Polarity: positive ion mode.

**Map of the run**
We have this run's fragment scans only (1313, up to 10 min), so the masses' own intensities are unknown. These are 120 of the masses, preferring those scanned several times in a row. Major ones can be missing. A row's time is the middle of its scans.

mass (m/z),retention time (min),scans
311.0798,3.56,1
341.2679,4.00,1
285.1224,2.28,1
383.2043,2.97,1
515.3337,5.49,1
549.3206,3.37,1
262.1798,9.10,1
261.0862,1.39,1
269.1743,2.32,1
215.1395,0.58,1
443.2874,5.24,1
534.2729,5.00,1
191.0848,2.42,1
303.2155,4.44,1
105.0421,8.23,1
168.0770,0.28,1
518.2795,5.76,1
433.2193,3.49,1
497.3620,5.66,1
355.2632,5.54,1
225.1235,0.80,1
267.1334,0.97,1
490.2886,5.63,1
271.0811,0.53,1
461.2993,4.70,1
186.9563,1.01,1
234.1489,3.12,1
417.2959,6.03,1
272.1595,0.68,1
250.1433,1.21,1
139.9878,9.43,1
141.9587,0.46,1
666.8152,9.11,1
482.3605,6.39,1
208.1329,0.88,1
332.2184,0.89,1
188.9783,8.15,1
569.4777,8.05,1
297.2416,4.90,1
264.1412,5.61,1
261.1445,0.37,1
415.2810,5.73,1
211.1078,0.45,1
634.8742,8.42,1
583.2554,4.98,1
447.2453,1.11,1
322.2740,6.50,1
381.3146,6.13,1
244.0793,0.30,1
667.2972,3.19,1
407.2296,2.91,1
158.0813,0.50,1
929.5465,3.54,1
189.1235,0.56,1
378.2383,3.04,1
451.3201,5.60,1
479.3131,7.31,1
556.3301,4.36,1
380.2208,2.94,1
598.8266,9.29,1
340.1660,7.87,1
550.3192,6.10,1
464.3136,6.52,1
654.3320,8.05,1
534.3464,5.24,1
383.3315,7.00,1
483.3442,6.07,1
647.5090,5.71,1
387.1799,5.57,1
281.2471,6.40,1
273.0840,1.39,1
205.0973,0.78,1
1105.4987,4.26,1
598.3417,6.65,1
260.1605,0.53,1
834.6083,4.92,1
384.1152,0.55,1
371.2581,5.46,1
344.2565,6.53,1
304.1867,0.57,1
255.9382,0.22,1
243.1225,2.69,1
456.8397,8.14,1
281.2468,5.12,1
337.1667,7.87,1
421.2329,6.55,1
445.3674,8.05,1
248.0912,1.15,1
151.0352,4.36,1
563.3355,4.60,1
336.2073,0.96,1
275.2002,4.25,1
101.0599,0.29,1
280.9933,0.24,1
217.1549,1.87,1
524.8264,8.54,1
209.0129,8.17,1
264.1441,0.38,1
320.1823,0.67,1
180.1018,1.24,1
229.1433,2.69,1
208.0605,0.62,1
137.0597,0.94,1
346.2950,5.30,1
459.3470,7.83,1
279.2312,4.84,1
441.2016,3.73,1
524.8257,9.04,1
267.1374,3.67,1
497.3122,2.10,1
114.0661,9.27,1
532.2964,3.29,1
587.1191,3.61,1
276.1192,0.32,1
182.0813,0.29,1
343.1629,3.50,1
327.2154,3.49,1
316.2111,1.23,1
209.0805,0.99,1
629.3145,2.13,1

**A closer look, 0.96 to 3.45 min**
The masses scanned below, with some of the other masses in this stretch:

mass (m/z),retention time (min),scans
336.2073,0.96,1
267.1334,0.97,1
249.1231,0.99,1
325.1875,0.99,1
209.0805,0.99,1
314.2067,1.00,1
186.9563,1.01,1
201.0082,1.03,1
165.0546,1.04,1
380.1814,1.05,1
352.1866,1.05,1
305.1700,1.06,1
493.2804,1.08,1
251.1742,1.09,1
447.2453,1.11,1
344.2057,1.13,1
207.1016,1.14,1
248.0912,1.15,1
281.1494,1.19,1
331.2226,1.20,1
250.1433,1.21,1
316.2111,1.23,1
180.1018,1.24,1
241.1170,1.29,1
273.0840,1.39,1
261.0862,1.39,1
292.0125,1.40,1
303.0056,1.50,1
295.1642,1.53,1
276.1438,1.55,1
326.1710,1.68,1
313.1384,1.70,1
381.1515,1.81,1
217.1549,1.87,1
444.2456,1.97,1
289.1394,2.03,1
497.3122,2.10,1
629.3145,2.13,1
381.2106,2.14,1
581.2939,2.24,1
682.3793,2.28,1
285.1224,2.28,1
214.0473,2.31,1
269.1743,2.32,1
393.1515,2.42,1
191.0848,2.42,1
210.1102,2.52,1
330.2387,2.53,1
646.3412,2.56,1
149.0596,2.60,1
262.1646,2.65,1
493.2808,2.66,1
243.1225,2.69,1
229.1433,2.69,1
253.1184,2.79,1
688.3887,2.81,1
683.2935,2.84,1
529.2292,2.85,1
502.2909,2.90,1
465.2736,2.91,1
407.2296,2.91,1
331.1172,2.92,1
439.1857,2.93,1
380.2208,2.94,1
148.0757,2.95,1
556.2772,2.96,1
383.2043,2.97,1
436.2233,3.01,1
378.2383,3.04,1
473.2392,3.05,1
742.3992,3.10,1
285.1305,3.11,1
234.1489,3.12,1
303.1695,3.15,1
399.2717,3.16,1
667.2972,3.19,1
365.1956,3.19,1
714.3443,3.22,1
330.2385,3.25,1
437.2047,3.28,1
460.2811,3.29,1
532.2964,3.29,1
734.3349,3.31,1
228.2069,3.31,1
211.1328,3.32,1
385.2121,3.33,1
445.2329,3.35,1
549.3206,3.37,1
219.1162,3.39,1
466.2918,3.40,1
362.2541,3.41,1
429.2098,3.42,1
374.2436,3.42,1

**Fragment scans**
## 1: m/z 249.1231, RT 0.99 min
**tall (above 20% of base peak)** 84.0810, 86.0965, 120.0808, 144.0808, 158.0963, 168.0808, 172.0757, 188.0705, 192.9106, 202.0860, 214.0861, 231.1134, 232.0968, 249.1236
Ion formula C13H17N2O3+; adduct and structure open.
Possible structures for C13H16N2O3 [M+H]+ (probability):
2-amino-3-[2-(2-hydroxyethyl)-1H-indol-3-yl]propanoic acid, NC(Cc1c(CCO)[nH]c2ccccc12)C(=O)O 20%
something else 80%
Annotated peaks:
84.0810: C5H10N+
86.0965: C5H12N+
120.0808: C8H10N+
144.0808: C10H10N+
158.0963: C11H12N+
168.0808: C12H10N+
172.0757: C11H10NO+
188.0705: C11H10NO2+
202.0860: C12H12NO2+
214.0861: C13H12NO2+
231.1134: C13H15N2O2+
232.0968: C13H14NO3+
249.1236: precursor

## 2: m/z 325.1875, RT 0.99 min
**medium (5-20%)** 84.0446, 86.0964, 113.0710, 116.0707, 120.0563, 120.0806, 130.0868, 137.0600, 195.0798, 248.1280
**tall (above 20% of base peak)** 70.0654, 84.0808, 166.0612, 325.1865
Best ion formula, uncertain: C15H25N4O4+. Another ion of the same compound would help confirm this.
Annotated peaks:
70.0654: C4H8N+
84.0446: C4H6NO+
84.0808: C5H10N+
86.0964: C5H12N+
113.0710: C5H9N2O+
116.0707: C5H10NO2+
120.0563: C6H6N3+
120.0806: C8H10N+
130.0868: C6H12NO2+
137.0600: C8H9O2+
166.0612: C7H8N3O2+
248.1280: C14H18NO3+
325.1865: precursor

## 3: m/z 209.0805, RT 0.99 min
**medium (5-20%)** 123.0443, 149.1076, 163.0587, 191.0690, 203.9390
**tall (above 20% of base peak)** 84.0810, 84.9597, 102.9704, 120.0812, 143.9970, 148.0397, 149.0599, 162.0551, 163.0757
Precursor loses H2O to 191.0690, CH2O2 to 163.0757, C2H4O2 to 149.0599. Small ions: 123.0443 C7H7O2+.

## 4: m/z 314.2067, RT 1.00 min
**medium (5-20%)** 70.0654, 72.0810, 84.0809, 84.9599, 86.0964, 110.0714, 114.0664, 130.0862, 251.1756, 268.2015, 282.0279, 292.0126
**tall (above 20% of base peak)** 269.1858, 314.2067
Best ion formula, uncertain: C15H28N3O4+.
Annotated peaks:
70.0654: C4H8N+
72.0810: C4H10N+
84.0809: C5H10N+
86.0964: C5H12N+
110.0714: C5H8N3+
114.0664: C4H8N3O+
130.0862: C6H12NO2+
251.1756: C14H23N2O2+
268.2015: C14H26N3O2+
269.1858: C14H25N2O3+
314.2067: precursor

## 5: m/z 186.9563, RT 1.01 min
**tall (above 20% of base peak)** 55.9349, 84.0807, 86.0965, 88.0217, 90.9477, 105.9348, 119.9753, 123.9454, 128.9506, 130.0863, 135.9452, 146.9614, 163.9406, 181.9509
Reads as inorganic or metal-containing ion.

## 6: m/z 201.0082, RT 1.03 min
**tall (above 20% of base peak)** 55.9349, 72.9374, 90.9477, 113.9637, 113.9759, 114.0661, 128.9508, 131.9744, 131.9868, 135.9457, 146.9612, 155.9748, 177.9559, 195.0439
Reads as inorganic or metal-containing ion.

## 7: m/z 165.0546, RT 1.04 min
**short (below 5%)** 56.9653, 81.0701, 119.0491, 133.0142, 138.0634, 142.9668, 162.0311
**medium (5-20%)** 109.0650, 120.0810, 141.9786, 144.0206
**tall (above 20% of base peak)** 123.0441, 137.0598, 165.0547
Ion formula C9H9O3+; adduct and structure open.
Annotated peaks:
109.0650: C7H9O+
123.0441: C7H7O2+
137.0598: C8H9O2+
165.0547: precursor

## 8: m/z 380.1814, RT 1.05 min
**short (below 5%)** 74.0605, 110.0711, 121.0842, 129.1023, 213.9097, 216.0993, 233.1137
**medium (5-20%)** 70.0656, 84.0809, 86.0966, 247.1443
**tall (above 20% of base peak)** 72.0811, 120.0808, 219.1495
[M+H]+ of C18H25N3O6; a weak lead is Val-Phe-Asp, CC(C)C(N)C(=O)NC(Cc1ccccc1)C(=O)NC(CC(=O)O)C(=O)O or something close to it.
Annotated peaks:
70.0656: C4H8N+
72.0811: C4H10N+
84.0809: C5H10N+
86.0966: C5H12N+
120.0808: C8H10N+
219.1495: C13H19N2O+
247.1443: C14H19N2O2+

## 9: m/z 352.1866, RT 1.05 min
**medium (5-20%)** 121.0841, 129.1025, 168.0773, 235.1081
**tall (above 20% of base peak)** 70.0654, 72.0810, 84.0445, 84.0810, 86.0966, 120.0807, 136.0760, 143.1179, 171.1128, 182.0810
[M+H]+ of C17H25N3O5; a weak lead is Ala-Val-Tyr, CC(N)C(=O)NC(C(=O)NC(Cc1ccc(O)cc1)C(=O)O)C(C)C or something close to it.
Annotated peaks:
70.0654: C4H8N+
72.0810: C4H10N+
84.0445: C4H6NO+
84.0810: C5H10N+
86.0966: C5H12N+
120.0807: C8H10N+
129.1025: C6H13N2O+
136.0760: C8H10NO+
143.1179: C7H15N2O+
168.0773: C7H10N3O2+
171.1128: C8H15N2O2+
182.0810: C9H12NO3+
235.1081: C12H15N2O3+

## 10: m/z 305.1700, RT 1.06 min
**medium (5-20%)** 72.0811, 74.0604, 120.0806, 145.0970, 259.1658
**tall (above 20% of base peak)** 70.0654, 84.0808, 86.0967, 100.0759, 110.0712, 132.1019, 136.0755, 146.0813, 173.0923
C13H25N2O6+; most likely C13H24N2O6 as [M+H]+. No structure assigned.
Possible structures for C13H24N2O6 [M+H]+ (probability):
CCC(C)C(NC(=O)C(NC(C)C(=O)O)C(C)O)C(=O)O (in silico) 5%
CCC(C)C(NC(=O)C(C)NC(C(=O)O)C(C)O)C(=O)O (in silico) 5%
something else 90%
Annotated peaks:
70.0654: C4H8N+
72.0811: C4H10N+
74.0604: C3H8NO+
84.0808: C5H10N+
86.0967: C5H12N+
100.0759: C5H10NO+
120.0806: C8H10N+
132.1019: C6H14NO2+
136.0755: C8H10NO+
145.0970: C6H13N2O2+
146.0813: C6H12NO3+
173.0923: C7H13N2O3+
259.1658: C12H23N2O4+

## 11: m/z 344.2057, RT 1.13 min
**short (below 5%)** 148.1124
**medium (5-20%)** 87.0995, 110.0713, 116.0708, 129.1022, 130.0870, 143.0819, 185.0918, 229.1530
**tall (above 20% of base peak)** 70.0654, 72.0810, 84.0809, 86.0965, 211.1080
Small ions: 143.0819 C6H11N2O2+, 130.0870 C6H12NO2+, 129.1022 C6H13N2O+, 116.0708 C5H10NO2+, 110.0713 C5H8N3+, 86.0965 C5H12N+, 84.0809 C5H10N+, 72.0810 C4H10N+, 70.0654 C4H8N+. Possible markers: 86.0965 (leucine or isoleucine immonium), 84.0809 (lysine or pipecolate immonium), 70.0654 (proline immonium).

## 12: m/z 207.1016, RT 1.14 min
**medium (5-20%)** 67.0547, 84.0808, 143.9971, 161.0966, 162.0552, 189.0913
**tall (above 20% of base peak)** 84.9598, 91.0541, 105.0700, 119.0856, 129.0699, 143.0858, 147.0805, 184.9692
Precursor loses H2O to 189.0913, CH2O2 to 161.0966, C2H4O2 to 147.0805, CH2O2 + H2O to 143.0858. Small ions: 143.0858 C11H11+, 129.0699 C10H9+, 119.0856 C9H11+, 105.0700 C8H9+, 91.0541 C7H7+, 84.0808 C5H10N+, 67.0547 C5H7+. Possible markers: 91.0541 (benzyl or tropylium).

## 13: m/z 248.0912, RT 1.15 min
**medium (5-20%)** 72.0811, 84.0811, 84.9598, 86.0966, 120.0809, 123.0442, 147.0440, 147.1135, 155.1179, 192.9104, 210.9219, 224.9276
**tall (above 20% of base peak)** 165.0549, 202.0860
C13H14NO4+; most likely C13H13NO4 as [M+H]+. No structure assigned.
Possible structures for C13H13NO4 [M+H]+ (probability):
2-(but-2-ynoylamino)-3-(4-hydroxyphenyl)propanoic acid, CC#CC(=O)NC(Cc1ccc(O)cc1)C(=O)O 40%
something else 60%
Annotated peaks:
84.0811: C5H10N+
120.0809: C8H10N+
123.0442: C7H7O2+
147.0440: C9H7O2+
165.0549: C9H9O3+
202.0860: C12H12NO2+

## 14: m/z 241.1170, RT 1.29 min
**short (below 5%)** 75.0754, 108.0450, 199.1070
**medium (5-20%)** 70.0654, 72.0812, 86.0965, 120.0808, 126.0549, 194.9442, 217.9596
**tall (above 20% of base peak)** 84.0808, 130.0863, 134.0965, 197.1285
C11H17N2O4+; most likely C11H16N2O4 as [M+H]+. No structure assigned. Class: Carboxylic acids and derivatives.
Possible structures for C11H16N2O4 [M+H]+ (probability):
NC(CCCCn1cccc1C(=O)O)C(=O)O (in silico) 12%
something else 88%
Annotated peaks:
70.0654: C4H8N+
72.0812: C4H10N+
84.0808: C5H10N+
86.0965: C5H12N+
108.0450: C6H6NO+
120.0808: C8H10N+
126.0549: C6H8NO2+
130.0863: C6H12NO2+
134.0965: C9H12N+
197.1285: C10H17N2O2+
199.1070: C9H15N2O3+

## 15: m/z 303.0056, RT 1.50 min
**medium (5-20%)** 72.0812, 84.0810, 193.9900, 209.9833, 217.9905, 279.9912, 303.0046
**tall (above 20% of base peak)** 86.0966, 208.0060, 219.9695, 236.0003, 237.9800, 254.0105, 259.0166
Reads as iron adduct ion (FeC12H11N2O4+).

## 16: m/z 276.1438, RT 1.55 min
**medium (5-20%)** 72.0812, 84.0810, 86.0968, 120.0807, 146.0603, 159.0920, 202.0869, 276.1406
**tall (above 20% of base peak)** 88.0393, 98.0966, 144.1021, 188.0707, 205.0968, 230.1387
C12H22NO6+; most likely C12H21NO6 as [M+H]+. No structure assigned. Class: Carboxylic acids and derivatives.
Annotated peaks:
72.0812: C4H10N+
84.0810: C5H10N+
86.0968: C5H12N+
88.0393: C3H6NO2+
98.0966: C6H12N+
120.0807: C8H10N+
144.1021: C7H14NO2+
146.0603: C9H8NO+
188.0707: C11H10NO2+
230.1387: C11H20NO4+

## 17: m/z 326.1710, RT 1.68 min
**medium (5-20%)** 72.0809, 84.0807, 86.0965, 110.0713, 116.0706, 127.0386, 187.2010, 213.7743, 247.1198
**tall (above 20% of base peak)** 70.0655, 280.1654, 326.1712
C15H24N3O5+; most likely C15H23N3O5 as [M+H]+. No structure assigned.
Annotated peaks:
70.0655: C4H8N+
72.0809: C4H10N+
84.0807: C5H10N+
86.0965: C5H12N+
110.0713: C5H8N3+
116.0706: C5H10NO2+
127.0386: C6H7O3+
280.1654: C14H22N3O3+
326.1712: precursor

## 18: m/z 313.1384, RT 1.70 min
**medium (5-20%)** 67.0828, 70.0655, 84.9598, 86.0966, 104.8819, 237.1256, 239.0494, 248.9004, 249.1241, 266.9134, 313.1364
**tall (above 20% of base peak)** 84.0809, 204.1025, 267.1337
Ion formula C14H21N2O6+; adduct and structure open.
Annotated peaks:
70.0655: C4H8N+
84.0809: C5H10N+
86.0966: C5H12N+
204.1025: C12H14NO2+
249.1241: C13H17N2O3+
267.1337: C13H19N2O4+
313.1364: precursor

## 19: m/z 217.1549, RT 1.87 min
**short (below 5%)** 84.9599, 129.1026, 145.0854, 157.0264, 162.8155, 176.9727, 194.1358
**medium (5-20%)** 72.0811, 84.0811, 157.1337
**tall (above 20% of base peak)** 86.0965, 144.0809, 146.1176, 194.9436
C10H21N2O3+; most likely C10H20N2O3 as [M+H]+. No structure assigned. Class: Carboxylic acids and derivatives.
Annotated peaks:
72.0811: C4H10N+
84.0811: C5H10N+
86.0965: C5H12N+
146.1176: C7H16NO2+
157.1337: C8H17N2O+

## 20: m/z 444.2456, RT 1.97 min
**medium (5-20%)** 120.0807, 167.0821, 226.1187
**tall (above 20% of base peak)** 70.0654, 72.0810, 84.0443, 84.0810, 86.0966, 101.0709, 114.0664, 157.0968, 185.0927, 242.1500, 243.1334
C19H34N5O7+; most likely C19H33N5O7 as [M+H]+. No structure assigned.
Annotated peaks:
70.0654: C4H8N+
72.0810: C4H10N+
84.0443: C4H6NO+
84.0810: C5H10N+
86.0966: C5H12N+
101.0709: C4H9N2O+
114.0664: C4H8N3O+
120.0807: C8H10N+
157.0968: C7H13N2O2+
167.0821: C8H11N2O2+
185.0927: C8H13N2O3+
226.1187: C10H16N3O3+
242.1500: C11H20N3O3+
243.1334: C11H19N2O4+

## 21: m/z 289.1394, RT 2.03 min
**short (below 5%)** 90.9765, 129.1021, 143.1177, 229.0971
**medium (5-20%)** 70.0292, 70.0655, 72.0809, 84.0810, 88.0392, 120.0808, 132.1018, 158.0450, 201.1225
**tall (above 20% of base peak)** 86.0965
C12H21N2O6+; most likely C12H20N2O6 as [M+H]+. No structure assigned.
Annotated peaks:
70.0292: C3H4NO+
70.0655: C4H8N+
72.0809: C4H10N+
84.0810: C5H10N+
86.0965: C5H12N+
88.0392: C3H6NO2+
120.0808: C8H10N+
129.1021: C6H13N2O+
132.1018: C6H14NO2+
143.1177: C7H15N2O+
158.0450: C6H8NO4+
201.1225: C9H17N2O3+

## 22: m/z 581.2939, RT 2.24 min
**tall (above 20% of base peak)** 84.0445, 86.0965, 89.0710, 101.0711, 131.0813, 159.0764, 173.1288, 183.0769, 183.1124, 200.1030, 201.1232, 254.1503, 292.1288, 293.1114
Small ions: 159.0764 C6H11N2O3+, 131.0813 C5H11N2O2+, 101.0711 C4H9N2O+, 89.0710 C3H9N2O+, 86.0965 C5H12N+, 84.0445 C4H6NO+. Possible markers: 86.0965 (leucine or isoleucine immonium), 84.0445 (glutamate or glutamine fragment).

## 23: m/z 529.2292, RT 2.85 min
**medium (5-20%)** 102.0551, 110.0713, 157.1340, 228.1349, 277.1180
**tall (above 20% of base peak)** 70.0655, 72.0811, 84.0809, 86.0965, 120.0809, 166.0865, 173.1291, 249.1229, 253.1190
C26H33N4O8+; most likely C26H32N4O8 as [M+H]+. No structure assigned.
Possible structures for C26H32N4O8 [M+H]+ (probability):
NC(Cc1ccccc1)C(=O)NC(CCC(=O)O)C(=O)NC(CO)C(=O)NC(Cc1ccccc1)C(=O)O (in silico) 10%
NC(Cc1ccccc1)C(=O)NC(CCC(=O)O)C(=O)NC(Cc1ccccc1)C(=O)NC(CO)C(=O)O (in silico) 3%
something else 87%
Annotated peaks:
70.0655: C4H8N+
72.0811: C4H10N+
84.0809: C5H10N+
86.0965: C5H12N+
102.0551: C4H8NO2+
110.0713: C5H8N3+
120.0809: C8H10N+
157.1340: C8H17N2O+
166.0865: C9H12NO2+
173.1291: C8H17N2O2+
228.1349: C10H18N3O3+
249.1229: C13H17N2O3+
253.1190: C12H17N2O4+
277.1180: C14H17N2O4+

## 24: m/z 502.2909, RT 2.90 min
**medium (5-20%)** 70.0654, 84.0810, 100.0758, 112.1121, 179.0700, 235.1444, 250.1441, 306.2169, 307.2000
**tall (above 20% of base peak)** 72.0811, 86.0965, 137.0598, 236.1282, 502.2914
C27H40N3O6+; most likely C27H39N3O6 as [M+H]+. No structure assigned.
Possible structures for C27H39N3O6 [M+H]+ (probability):
COc1cc(CCC(=O)NCCCCNCCCNC(=O)CCc2ccc(O)c(OC)c2)ccc1O (in silico) 7%
COc1cc(CCC(=O)NCCCN(CCCCN)C(=O)CCc2ccc(O)c(OC)c2)ccc1O (in silico) 3%
something else 90%
Annotated peaks:
70.0654: C4H8N+
72.0811: C4H10N+
84.0810: C5H10N+
86.0965: C5H12N+
100.0758: C5H10NO+
112.1121: C7H14N+
137.0598: C8H9O2+
179.0700: C10H11O3+
235.1444: C13H19N2O2+
236.1282: C13H18NO3+
250.1441: C14H20NO3+
306.2169: C17H28N3O2+
502.2914: precursor

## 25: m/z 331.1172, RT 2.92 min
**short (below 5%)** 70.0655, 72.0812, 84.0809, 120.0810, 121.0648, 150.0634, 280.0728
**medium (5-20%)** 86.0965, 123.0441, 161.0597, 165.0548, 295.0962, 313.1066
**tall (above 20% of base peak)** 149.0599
C18H19O6+; most likely C18H18O6 as [M+H]+. No structure assigned. Class: Furanoid lignans.
Possible structures for C18H18O6 [M+H]+ (probability):
3,4-bis[(3,4-dihydroxyphenyl)methyl]oxolan-2-one, O=C1OCC(Cc2ccc(O)c(O)c2)C1Cc1ccc(O)c(O)c1 13%
O=C1OCC(Cc2cc(O)cc(O)c2)C1Cc1cc(O)cc(O)c1 (in silico) 6%
something else 81%
Annotated peaks:
123.0441: C7H7O2+
149.0599: C9H9O2+
161.0597: C10H9O2+
165.0548: C9H9O3+
295.0962: C18H15O4+
313.1066: C18H17O5+

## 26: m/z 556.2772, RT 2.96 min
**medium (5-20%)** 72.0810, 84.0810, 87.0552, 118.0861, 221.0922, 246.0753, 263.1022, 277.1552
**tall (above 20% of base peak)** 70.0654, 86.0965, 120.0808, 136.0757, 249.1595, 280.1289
C28H38N5O7+; most likely C28H37N5O7 as [M+H]+. No structure assigned. Class: Polypeptides.
Possible structures for C28H37N5O7 [M+H]+ (probability):
CCC(C)C(N)C(=O)NC(Cc1ccc(O)cc1)C(=O)NC(CC(N)=O)C(=O)NC(Cc1ccccc1)C(=O)O (in silico) 12%
something else 88%
Annotated peaks:
70.0654: C4H8N+
72.0810: C4H10N+
84.0810: C5H10N+
86.0965: C5H12N+
87.0552: C3H7N2O+
118.0861: C5H12NO2+
120.0808: C8H10N+
136.0757: C8H10NO+
221.0922: C11H13N2O3+
246.0753: C13H12NO4+
249.1595: C14H21N2O2+
263.1022: C13H15N2O4+
277.1552: C15H21N2O3+
280.1289: C13H18N3O4+

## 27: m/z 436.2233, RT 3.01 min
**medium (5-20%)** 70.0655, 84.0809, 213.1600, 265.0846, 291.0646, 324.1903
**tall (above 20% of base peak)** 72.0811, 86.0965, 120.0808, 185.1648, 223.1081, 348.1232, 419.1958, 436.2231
C25H30N3O4+; most likely C25H29N3O4 as [M+H]+. No structure assigned.
Possible structures for C25H29N3O4 [M+H]+ (probability):
Cadabicine, O=C1C=Cc2ccc(O)c(c2)Oc2ccc(cc2)C=CC(=O)NCCCNCCCCN1 22%
O=C1C=Cc2ccc(cc2)Oc2cc(ccc2O)C=CC(=O)NCCCNCCCCN1 (in silico) 6%
something else 72%
Annotated peaks:
70.0655: C4H8N+
72.0811: C4H10N+
84.0809: C5H10N+
86.0965: C5H12N+
120.0808: C8H10N+
185.1648: C10H21N2O+
213.1600: C11H21N2O2+
223.1081: C11H15N2O3+
265.0846: C15H11N3O2+•
291.0646: C18H11O4+
348.1232: C21H18NO4+
419.1958: C25H27N2O4+
436.2231: precursor

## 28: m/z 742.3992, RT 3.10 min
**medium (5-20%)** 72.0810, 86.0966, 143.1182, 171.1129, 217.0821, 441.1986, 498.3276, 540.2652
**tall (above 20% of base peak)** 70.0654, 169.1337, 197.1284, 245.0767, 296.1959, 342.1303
C33H56N7O12+; most likely C33H55N7O12 as [M+H]+. No structure assigned.
Annotated peaks:
70.0654: C4H8N+
72.0810: C4H10N+
86.0966: C5H12N+
143.1182: C7H15N2O+
169.1337: C9H17N2O+
171.1129: C8H15N2O2+
197.1284: C10H17N2O2+
217.0821: C8H13N2O5+
245.0767: C9H13N2O6+

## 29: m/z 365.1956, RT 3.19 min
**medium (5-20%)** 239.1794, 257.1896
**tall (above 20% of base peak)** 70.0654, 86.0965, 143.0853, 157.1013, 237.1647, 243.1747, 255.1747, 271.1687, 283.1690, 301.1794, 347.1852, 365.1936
Formula only (level 4): C20H28O6, [M+H]+.
Annotated peaks:
143.0853: C11H11+
157.1013: C12H13+
237.1647: C18H21+
239.1794: C18H23+
243.1747: C17H23O+
255.1747: C18H23O+
257.1896: C18H25O+
271.1687: C18H23O2+
283.1690: C19H23O2+
301.1794: C19H25O3+
347.1852: C20H27O5+
365.1936: precursor

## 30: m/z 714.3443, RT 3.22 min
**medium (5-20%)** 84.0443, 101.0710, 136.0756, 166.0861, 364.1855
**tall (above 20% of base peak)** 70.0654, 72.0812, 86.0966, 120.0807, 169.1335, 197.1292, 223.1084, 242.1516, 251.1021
C34H48N7O10+; most likely C34H47N7O10 as [M+H]+. No structure assigned. This scan alone may not settle the call.
Possible structures for C34H47N7O10 [M+H]+ (probability):
CC(C)CC(NC(=O)C(N)C(C)O)C(=O)NC(Cc1ccc(O)cc1)C(=O)NCC(=O)NC(Cc1ccccc1)C(=O)NC(CC(N)=O)C(=O)O (in silico) 13%
something else 87%
Annotated peaks:
70.0654: C4H8N+
72.0812: C4H10N+
84.0443: C4H6NO+
86.0966: C5H12N+
101.0710: C4H9N2O+
120.0807: C8H10N+
136.0756: C8H10NO+
166.0861: C9H12NO2+
169.1335: C9H17N2O+
197.1292: C10H17N2O2+
223.1084: C11H15N2O3+
251.1021: C12H15N2O4+

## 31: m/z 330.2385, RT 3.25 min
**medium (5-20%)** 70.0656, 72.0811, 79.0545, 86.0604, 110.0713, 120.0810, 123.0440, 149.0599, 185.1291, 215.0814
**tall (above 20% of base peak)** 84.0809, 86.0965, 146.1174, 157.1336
C16H32N3O4+; most likely C16H31N3O4 as [M+H]+. No structure assigned. Class: Polypeptides.
Annotated peaks:
70.0656: C4H8N+
72.0811: C4H10N+
79.0545: C6H7+
84.0809: C5H10N+
86.0604: C4H8NO+
86.0965: C5H12N+
110.0713: C5H8N3+
120.0810: C8H10N+
123.0440: C7H7O2+
146.1174: C7H16NO2+
149.0599: C9H9O2+
157.1336: C8H17N2O+
185.1291: C9H17N2O2+

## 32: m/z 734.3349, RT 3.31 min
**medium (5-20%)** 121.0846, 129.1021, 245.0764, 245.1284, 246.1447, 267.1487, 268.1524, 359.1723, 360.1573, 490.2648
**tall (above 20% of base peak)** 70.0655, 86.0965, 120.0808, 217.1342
C33H48N7O12+; most likely C33H47N7O12 as [M+H]+. No structure assigned.
Annotated peaks:
70.0655: C4H8N+
86.0965: C5H12N+
120.0808: C8H10N+
129.1021: C6H13N2O+
217.1342: C13H17N2O+
245.0764: C9H13N2O6+
245.1284: C14H17N2O2+
246.1447: C10H20N3O4+
267.1487: C17H19N2O+
268.1524: C10H18N7O2+
359.1723: C18H23N4O4+

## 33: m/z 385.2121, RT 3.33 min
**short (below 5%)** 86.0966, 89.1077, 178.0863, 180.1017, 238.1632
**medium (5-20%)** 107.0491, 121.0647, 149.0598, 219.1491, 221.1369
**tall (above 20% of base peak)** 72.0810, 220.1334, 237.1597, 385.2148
Ion formula C22H29N2O4+; adduct and structure open.
Annotated peaks:
72.0810: C4H10N+
107.0491: C7H7O+
121.0647: C8H9O+
149.0598: C9H9O2+
219.1491: C13H19N2O+
220.1334: C13H18NO2+
237.1597: C13H21N2O2+
385.2148: precursor

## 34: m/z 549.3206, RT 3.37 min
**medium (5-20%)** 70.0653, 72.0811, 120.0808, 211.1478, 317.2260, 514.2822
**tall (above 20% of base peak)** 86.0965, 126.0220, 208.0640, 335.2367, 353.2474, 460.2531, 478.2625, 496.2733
Ion formula C26H49N2O8S+; adduct and structure open. Another ion of the same compound would help confirm this.
Annotated peaks:
70.0653: C4H8N+
72.0811: C4H10N+
86.0965: C5H12N+
120.0808: C8H10N+
126.0220: C2H8NO3S+
208.0640: C7H14NO4S+
211.1478: C16H19+
317.2260: C16H33N2O2S+
460.2531: C26H38NO4S+
478.2625: C26H40NO5S+
496.2733: C26H42NO6S+
514.2822: C26H44NO7S+

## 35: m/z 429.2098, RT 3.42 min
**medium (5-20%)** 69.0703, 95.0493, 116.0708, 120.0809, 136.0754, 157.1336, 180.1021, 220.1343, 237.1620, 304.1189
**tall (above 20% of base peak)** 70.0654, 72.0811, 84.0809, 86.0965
Small ions: 157.1336 C8H17N2O+, 120.0809 C8H10N+, 116.0708 C5H10NO2+, 95.0493 C6H7O+, 86.0965 C5H12N+, 84.0809 C5H10N+, 72.0811 C4H10N+, 70.0654 C4H8N+, 69.0703 C5H9+. Possible markers: 86.0965 (leucine or isoleucine immonium), 84.0809 (lysine or pipecolate immonium), 70.0654 (proline immonium).

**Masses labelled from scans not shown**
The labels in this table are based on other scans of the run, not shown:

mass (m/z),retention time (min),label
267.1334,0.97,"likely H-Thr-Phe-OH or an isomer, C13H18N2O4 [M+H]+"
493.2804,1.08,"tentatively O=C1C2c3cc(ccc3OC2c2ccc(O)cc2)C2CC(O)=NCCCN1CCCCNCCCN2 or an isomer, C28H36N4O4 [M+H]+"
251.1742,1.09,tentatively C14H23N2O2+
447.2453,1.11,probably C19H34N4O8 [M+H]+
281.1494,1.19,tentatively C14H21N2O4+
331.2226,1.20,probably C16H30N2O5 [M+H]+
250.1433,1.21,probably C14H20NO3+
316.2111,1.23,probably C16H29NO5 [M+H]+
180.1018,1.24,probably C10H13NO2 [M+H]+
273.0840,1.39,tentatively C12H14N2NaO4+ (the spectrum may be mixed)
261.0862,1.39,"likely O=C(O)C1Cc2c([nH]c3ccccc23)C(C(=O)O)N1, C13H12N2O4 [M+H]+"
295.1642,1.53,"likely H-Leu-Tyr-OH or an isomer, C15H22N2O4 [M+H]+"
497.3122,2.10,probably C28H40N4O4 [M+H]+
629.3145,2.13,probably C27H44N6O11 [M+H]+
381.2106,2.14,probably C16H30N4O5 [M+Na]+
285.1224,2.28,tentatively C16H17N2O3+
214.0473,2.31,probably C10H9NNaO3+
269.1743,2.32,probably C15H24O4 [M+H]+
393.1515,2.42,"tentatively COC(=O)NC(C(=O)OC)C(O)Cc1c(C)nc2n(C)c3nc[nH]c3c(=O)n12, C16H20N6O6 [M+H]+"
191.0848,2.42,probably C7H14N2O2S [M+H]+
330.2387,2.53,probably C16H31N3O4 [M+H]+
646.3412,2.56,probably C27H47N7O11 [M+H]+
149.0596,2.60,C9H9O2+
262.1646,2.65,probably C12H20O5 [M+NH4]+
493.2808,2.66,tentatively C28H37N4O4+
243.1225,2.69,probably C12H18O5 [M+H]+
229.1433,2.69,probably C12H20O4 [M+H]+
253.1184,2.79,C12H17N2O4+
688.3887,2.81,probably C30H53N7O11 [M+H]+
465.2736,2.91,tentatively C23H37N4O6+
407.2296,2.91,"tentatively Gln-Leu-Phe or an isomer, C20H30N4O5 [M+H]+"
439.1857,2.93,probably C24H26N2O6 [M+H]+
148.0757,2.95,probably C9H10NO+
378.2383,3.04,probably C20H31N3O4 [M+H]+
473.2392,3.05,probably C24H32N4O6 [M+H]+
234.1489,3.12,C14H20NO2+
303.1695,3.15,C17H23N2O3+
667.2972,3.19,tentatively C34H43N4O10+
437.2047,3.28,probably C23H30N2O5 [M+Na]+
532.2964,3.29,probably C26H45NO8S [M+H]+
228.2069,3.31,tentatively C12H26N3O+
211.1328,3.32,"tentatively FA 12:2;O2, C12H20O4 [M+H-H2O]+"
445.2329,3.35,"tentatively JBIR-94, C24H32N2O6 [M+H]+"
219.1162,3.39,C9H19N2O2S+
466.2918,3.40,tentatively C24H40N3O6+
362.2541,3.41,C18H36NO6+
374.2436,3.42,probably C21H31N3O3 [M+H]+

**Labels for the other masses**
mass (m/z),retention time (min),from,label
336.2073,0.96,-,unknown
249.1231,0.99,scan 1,C13H17N2O3+
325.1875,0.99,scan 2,tentatively C15H25N4O4+
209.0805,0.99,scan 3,unknown
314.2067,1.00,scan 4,tentatively C15H28N3O4+
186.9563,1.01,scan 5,probably an inorganic or metal-containing ion
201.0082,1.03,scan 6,probably an inorganic or metal-containing ion
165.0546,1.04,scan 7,C9H9O3+
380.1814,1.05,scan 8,"tentatively Val-Phe-Asp or an isomer, C18H25N3O6 [M+H]+"
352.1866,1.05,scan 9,"tentatively Ala-Val-Tyr or an isomer, C17H25N3O5 [M+H]+"
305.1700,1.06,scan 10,probably C13H24N2O6 [M+H]+
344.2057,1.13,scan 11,unknown
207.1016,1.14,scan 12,unknown
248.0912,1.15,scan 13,probably C13H13NO4 [M+H]+
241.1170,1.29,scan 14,probably C11H16N2O4 [M+H]+
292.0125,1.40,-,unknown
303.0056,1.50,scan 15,probably an iron adduct ion
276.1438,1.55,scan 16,probably C12H21NO6 [M+H]+
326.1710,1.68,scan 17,probably C15H23N3O5 [M+H]+
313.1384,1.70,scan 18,C14H21N2O6+
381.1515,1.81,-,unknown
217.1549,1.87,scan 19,probably C10H20N2O3 [M+H]+
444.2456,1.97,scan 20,probably C19H33N5O7 [M+H]+
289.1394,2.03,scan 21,probably C12H20N2O6 [M+H]+
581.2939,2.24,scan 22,unknown
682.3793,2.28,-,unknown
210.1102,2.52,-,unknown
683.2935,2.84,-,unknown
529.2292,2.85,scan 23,probably C26H32N4O8 [M+H]+
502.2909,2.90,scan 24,probably C27H39N3O6 [M+H]+
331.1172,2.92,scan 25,probably C18H18O6 [M+H]+
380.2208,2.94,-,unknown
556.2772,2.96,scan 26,probably C28H37N5O7 [M+H]+
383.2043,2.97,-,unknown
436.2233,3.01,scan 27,probably C25H29N3O4 [M+H]+
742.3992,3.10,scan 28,probably C33H55N7O12 [M+H]+
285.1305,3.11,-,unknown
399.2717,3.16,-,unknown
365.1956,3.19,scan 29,probably C20H28O6 [M+H]+
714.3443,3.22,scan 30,probably C34H47N7O10 [M+H]+
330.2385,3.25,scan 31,probably C16H31N3O4 [M+H]+
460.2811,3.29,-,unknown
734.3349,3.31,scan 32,probably C33H47N7O12 [M+H]+
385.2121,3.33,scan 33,C22H29N2O4+
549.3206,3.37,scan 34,probably C26H49N2O8S+
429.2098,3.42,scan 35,unknown